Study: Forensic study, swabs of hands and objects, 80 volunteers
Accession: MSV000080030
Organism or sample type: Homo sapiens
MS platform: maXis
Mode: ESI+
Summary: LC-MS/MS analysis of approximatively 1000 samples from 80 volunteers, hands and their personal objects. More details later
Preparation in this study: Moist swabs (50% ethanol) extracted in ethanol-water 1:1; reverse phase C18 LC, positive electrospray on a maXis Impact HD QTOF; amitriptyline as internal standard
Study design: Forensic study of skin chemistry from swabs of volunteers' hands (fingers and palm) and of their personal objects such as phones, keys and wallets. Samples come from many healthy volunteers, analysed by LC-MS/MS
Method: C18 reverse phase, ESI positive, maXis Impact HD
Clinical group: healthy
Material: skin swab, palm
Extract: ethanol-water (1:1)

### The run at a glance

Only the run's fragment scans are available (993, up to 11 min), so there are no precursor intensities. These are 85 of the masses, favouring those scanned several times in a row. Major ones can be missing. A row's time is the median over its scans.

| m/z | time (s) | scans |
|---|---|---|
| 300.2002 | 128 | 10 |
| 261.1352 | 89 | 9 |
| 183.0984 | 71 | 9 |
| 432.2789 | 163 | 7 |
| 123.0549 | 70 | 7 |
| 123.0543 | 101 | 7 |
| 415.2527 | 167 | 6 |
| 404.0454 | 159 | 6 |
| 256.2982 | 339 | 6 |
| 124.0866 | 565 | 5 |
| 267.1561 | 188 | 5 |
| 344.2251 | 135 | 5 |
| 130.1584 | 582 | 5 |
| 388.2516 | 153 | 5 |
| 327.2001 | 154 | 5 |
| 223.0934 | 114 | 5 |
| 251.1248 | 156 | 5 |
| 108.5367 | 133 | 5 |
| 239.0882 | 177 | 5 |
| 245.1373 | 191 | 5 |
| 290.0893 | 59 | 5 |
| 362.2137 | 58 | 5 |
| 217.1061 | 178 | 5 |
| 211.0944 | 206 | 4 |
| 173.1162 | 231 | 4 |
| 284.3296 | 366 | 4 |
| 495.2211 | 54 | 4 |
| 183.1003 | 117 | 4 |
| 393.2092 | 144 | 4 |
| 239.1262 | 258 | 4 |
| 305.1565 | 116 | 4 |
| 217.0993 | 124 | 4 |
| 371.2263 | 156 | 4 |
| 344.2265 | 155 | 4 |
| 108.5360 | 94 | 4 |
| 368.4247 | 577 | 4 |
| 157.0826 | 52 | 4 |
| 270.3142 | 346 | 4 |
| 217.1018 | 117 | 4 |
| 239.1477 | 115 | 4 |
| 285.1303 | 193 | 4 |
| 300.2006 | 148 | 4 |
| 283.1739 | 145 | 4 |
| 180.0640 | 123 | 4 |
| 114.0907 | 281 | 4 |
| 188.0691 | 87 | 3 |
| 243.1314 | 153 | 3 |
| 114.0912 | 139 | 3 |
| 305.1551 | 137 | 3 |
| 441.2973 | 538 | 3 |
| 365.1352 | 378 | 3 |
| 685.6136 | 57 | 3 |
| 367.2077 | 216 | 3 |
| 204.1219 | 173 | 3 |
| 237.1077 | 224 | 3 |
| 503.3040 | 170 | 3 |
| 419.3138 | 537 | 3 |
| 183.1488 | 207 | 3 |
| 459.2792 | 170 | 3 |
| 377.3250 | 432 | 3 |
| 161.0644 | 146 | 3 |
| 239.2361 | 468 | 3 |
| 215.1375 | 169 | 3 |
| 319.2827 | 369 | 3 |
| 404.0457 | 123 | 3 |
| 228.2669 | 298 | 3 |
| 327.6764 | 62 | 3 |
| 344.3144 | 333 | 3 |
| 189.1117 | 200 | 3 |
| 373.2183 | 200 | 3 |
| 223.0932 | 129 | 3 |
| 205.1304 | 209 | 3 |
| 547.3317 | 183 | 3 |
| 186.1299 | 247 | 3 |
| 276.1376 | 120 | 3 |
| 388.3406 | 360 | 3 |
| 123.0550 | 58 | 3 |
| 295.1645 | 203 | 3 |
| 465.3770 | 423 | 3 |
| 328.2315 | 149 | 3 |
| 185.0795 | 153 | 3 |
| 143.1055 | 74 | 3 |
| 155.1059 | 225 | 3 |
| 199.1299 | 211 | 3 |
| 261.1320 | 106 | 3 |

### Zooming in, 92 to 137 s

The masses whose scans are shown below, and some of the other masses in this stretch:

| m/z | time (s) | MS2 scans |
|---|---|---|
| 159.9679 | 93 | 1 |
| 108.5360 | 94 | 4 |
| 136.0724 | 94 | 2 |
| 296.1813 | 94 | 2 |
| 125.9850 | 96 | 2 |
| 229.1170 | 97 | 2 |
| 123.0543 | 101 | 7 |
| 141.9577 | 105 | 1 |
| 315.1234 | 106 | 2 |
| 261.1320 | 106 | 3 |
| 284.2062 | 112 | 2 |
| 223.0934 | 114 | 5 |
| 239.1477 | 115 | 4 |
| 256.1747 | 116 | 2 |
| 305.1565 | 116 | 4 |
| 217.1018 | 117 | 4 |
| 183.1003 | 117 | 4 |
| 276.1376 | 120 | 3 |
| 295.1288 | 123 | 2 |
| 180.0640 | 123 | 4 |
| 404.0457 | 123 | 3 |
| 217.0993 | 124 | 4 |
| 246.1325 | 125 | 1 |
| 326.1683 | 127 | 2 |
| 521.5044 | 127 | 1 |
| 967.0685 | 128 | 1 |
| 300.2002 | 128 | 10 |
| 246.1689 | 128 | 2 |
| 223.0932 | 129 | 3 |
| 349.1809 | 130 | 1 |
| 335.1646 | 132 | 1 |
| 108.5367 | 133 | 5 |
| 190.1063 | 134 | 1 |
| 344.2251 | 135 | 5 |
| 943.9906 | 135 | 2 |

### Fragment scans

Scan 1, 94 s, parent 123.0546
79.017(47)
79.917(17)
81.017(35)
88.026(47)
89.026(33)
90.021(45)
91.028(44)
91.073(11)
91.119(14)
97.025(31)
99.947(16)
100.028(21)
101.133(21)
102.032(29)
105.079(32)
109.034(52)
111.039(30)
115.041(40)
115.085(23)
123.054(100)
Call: Losses from the precursor: CH4O to 91.028. Fragments with one fitting formula: 79.017 C5H3O+.

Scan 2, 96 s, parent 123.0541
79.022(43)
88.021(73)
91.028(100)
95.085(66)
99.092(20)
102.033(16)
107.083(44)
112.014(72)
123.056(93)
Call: Losses from the precursor: CH4O to 91.028.

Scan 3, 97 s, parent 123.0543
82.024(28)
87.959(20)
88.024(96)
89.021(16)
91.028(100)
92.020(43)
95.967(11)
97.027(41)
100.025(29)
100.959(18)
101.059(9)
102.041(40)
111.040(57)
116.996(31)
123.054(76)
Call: Losses from the precursor: CH4O to 91.028. Fragments with one fitting formula: 91.028 C5H3N2+.

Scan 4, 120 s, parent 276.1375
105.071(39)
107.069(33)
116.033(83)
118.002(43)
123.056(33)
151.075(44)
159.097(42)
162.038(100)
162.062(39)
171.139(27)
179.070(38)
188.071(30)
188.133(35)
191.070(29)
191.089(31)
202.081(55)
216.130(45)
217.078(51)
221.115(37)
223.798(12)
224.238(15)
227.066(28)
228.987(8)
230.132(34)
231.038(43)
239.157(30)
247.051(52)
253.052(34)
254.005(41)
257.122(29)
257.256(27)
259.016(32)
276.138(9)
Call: Losses from the precursor: CH2O2 to 230.132. Fragments with one fitting formula: 116.033 C4H6NO3+, 107.069 C4H11O3+, 105.071 C8H9+.

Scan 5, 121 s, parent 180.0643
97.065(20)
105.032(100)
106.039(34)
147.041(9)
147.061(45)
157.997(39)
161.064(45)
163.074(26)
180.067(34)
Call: Best ion formula, uncertain: C9H10NO3+.

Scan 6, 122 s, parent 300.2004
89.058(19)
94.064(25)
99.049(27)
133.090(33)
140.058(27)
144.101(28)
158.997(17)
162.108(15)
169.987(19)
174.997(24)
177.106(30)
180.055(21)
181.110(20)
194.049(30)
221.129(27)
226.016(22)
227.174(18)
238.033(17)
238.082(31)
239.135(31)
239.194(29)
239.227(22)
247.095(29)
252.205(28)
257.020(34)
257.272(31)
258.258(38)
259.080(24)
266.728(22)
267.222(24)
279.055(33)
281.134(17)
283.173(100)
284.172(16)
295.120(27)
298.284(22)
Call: Best ion formula, uncertain: C12H30NO7+. A better scan would help confirm this. Much of the strong signal is not assigned to this ion.

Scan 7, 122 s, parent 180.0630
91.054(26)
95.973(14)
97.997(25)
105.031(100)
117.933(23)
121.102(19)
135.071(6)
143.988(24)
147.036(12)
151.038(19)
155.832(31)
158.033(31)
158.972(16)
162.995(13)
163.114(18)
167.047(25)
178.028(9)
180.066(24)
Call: Losses from the precursor: C2H5NO2 to 105.031.

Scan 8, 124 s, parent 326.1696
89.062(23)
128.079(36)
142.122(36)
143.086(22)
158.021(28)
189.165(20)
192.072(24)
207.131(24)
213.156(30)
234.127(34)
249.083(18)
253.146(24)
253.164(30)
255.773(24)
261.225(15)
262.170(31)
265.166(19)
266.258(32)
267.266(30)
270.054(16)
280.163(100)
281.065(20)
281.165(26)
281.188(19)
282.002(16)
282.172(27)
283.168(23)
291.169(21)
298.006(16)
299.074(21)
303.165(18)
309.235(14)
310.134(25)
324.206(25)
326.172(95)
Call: Losses from the precursor: CH2O2 to 280.163. Fragments with one fitting formula: 143.086 C11H11+.

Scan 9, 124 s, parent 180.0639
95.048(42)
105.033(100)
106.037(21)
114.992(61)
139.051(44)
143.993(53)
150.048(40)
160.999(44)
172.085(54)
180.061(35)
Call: Best ion formula, uncertain: C9H10NO3+. A better scan would help confirm this. Much of the strong signal is not assigned to this ion.

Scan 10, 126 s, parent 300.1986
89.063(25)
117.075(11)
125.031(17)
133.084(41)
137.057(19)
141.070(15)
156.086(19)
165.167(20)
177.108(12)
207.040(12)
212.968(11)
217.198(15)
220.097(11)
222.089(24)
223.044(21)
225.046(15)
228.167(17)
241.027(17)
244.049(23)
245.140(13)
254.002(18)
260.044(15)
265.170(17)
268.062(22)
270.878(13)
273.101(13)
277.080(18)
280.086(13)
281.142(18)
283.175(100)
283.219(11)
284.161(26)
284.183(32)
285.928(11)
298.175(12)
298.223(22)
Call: Unknown.

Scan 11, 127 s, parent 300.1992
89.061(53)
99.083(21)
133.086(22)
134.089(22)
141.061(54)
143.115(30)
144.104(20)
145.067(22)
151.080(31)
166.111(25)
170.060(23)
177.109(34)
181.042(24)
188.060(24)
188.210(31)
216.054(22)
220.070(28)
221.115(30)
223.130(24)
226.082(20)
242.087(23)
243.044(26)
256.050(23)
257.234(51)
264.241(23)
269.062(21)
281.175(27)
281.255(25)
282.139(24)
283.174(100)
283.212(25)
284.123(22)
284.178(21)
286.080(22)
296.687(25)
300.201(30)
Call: Fragments with one fitting formula: 89.061 C4H9O2+. Often a marker: 89.061 (polyethylene glycol unit); isomers are possible.

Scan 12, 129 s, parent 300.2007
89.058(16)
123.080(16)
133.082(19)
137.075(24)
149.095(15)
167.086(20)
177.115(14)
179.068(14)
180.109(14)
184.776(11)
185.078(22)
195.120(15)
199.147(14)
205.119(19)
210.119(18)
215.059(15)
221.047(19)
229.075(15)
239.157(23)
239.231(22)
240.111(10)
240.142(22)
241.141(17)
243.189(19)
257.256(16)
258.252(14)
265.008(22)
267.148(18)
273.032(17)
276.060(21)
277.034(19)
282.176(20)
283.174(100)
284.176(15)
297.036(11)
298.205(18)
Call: The ion is C12H30NO7+. A better scan would help confirm this. Much of the strong signal is not assigned to this ion.

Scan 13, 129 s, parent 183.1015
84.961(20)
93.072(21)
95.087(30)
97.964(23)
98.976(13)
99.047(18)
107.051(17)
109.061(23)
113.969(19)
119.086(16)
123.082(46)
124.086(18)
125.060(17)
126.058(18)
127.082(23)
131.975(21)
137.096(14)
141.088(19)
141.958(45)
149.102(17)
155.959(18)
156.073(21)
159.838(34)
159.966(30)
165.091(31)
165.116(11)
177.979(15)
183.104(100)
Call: Losses from the precursor: H2O to 165.091, CH2O2 to 137.096, CH2O2 + H2O to 119.086. Fragments with one fitting formula: 137.096 C9H13O+, 125.060 C7H9O2+, 119.086 C9H11+.

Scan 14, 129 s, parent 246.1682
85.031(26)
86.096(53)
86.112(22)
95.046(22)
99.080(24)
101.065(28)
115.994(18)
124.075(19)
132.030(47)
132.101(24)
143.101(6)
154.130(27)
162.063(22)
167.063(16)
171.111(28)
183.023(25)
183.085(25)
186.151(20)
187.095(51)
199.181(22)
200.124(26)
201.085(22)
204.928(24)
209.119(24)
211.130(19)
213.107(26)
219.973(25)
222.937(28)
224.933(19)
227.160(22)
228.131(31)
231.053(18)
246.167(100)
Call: Losses from the precursor: C3H9N to 187.095. Fragments with one fitting formula: 86.096 C5H12N+. Often a marker: 86.096 (leucine or isoleucine immonium); isomers are possible.

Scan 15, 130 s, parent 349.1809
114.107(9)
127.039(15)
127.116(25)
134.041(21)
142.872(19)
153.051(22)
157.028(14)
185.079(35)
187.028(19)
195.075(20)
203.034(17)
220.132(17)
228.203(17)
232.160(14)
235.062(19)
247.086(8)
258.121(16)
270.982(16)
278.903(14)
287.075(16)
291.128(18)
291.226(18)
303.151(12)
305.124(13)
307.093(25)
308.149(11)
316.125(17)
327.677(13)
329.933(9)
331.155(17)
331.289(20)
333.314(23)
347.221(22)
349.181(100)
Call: Best ion formula, uncertain: C14H30NaO8+. Another ion of the same compound would help confirm this. Much of the strong signal is not assigned to this ion.

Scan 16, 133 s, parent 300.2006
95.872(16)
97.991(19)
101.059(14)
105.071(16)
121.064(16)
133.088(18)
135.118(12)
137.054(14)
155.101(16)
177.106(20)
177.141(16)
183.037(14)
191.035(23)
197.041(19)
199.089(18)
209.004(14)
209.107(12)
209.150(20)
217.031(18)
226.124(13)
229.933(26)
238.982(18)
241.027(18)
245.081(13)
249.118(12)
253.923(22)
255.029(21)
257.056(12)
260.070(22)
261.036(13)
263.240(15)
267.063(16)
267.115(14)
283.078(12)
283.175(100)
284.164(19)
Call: The ion is C12H30NO7+. A better scan would help confirm this. Much of the strong signal is not assigned to this ion.

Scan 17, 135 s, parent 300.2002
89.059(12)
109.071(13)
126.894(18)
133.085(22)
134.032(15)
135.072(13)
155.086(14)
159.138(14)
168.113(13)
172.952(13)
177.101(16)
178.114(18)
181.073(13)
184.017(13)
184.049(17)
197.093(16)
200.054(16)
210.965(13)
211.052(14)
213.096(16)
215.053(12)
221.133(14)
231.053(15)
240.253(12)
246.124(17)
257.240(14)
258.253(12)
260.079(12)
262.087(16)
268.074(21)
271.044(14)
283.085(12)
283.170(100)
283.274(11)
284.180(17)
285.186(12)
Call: The ion is C12H30NO7+. A better scan would help confirm this. Much of the strong signal is not assigned to this ion.

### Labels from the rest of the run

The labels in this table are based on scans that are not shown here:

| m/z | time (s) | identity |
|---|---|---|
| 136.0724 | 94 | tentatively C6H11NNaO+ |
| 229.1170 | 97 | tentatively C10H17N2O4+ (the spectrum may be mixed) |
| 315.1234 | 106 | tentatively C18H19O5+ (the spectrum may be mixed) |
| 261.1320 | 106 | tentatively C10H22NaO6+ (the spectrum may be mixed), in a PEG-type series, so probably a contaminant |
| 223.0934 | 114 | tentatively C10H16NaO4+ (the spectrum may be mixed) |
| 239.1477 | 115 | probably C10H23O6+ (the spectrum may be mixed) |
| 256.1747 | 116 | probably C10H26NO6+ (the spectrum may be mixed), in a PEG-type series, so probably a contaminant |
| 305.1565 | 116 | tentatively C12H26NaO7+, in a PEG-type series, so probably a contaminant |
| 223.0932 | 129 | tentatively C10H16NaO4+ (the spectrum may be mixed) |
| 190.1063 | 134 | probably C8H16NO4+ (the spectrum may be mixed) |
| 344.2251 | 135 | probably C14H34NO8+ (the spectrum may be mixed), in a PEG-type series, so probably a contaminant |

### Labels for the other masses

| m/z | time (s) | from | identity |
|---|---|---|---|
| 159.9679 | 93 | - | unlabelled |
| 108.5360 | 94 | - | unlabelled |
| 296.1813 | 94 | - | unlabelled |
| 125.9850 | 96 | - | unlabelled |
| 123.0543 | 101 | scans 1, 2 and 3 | unlabelled |
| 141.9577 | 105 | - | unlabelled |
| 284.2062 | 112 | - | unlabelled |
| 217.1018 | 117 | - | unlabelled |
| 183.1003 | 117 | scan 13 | unlabelled |
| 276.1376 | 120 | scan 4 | unlabelled |
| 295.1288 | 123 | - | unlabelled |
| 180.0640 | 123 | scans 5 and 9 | tentatively C9H10NO3+ |
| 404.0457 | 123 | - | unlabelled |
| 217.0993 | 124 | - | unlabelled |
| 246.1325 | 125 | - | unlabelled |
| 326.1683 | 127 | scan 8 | unlabelled |
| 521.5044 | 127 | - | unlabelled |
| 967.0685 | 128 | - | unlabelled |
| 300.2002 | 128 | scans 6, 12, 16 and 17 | tentatively C12H30NO7+ (the spectrum may be mixed), in a PEG-type series, so probably a contaminant |
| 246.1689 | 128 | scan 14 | unlabelled |
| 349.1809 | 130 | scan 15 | tentatively C14H30NaO8+ (the spectrum may be mixed), in a PEG-type series, so probably a contaminant |
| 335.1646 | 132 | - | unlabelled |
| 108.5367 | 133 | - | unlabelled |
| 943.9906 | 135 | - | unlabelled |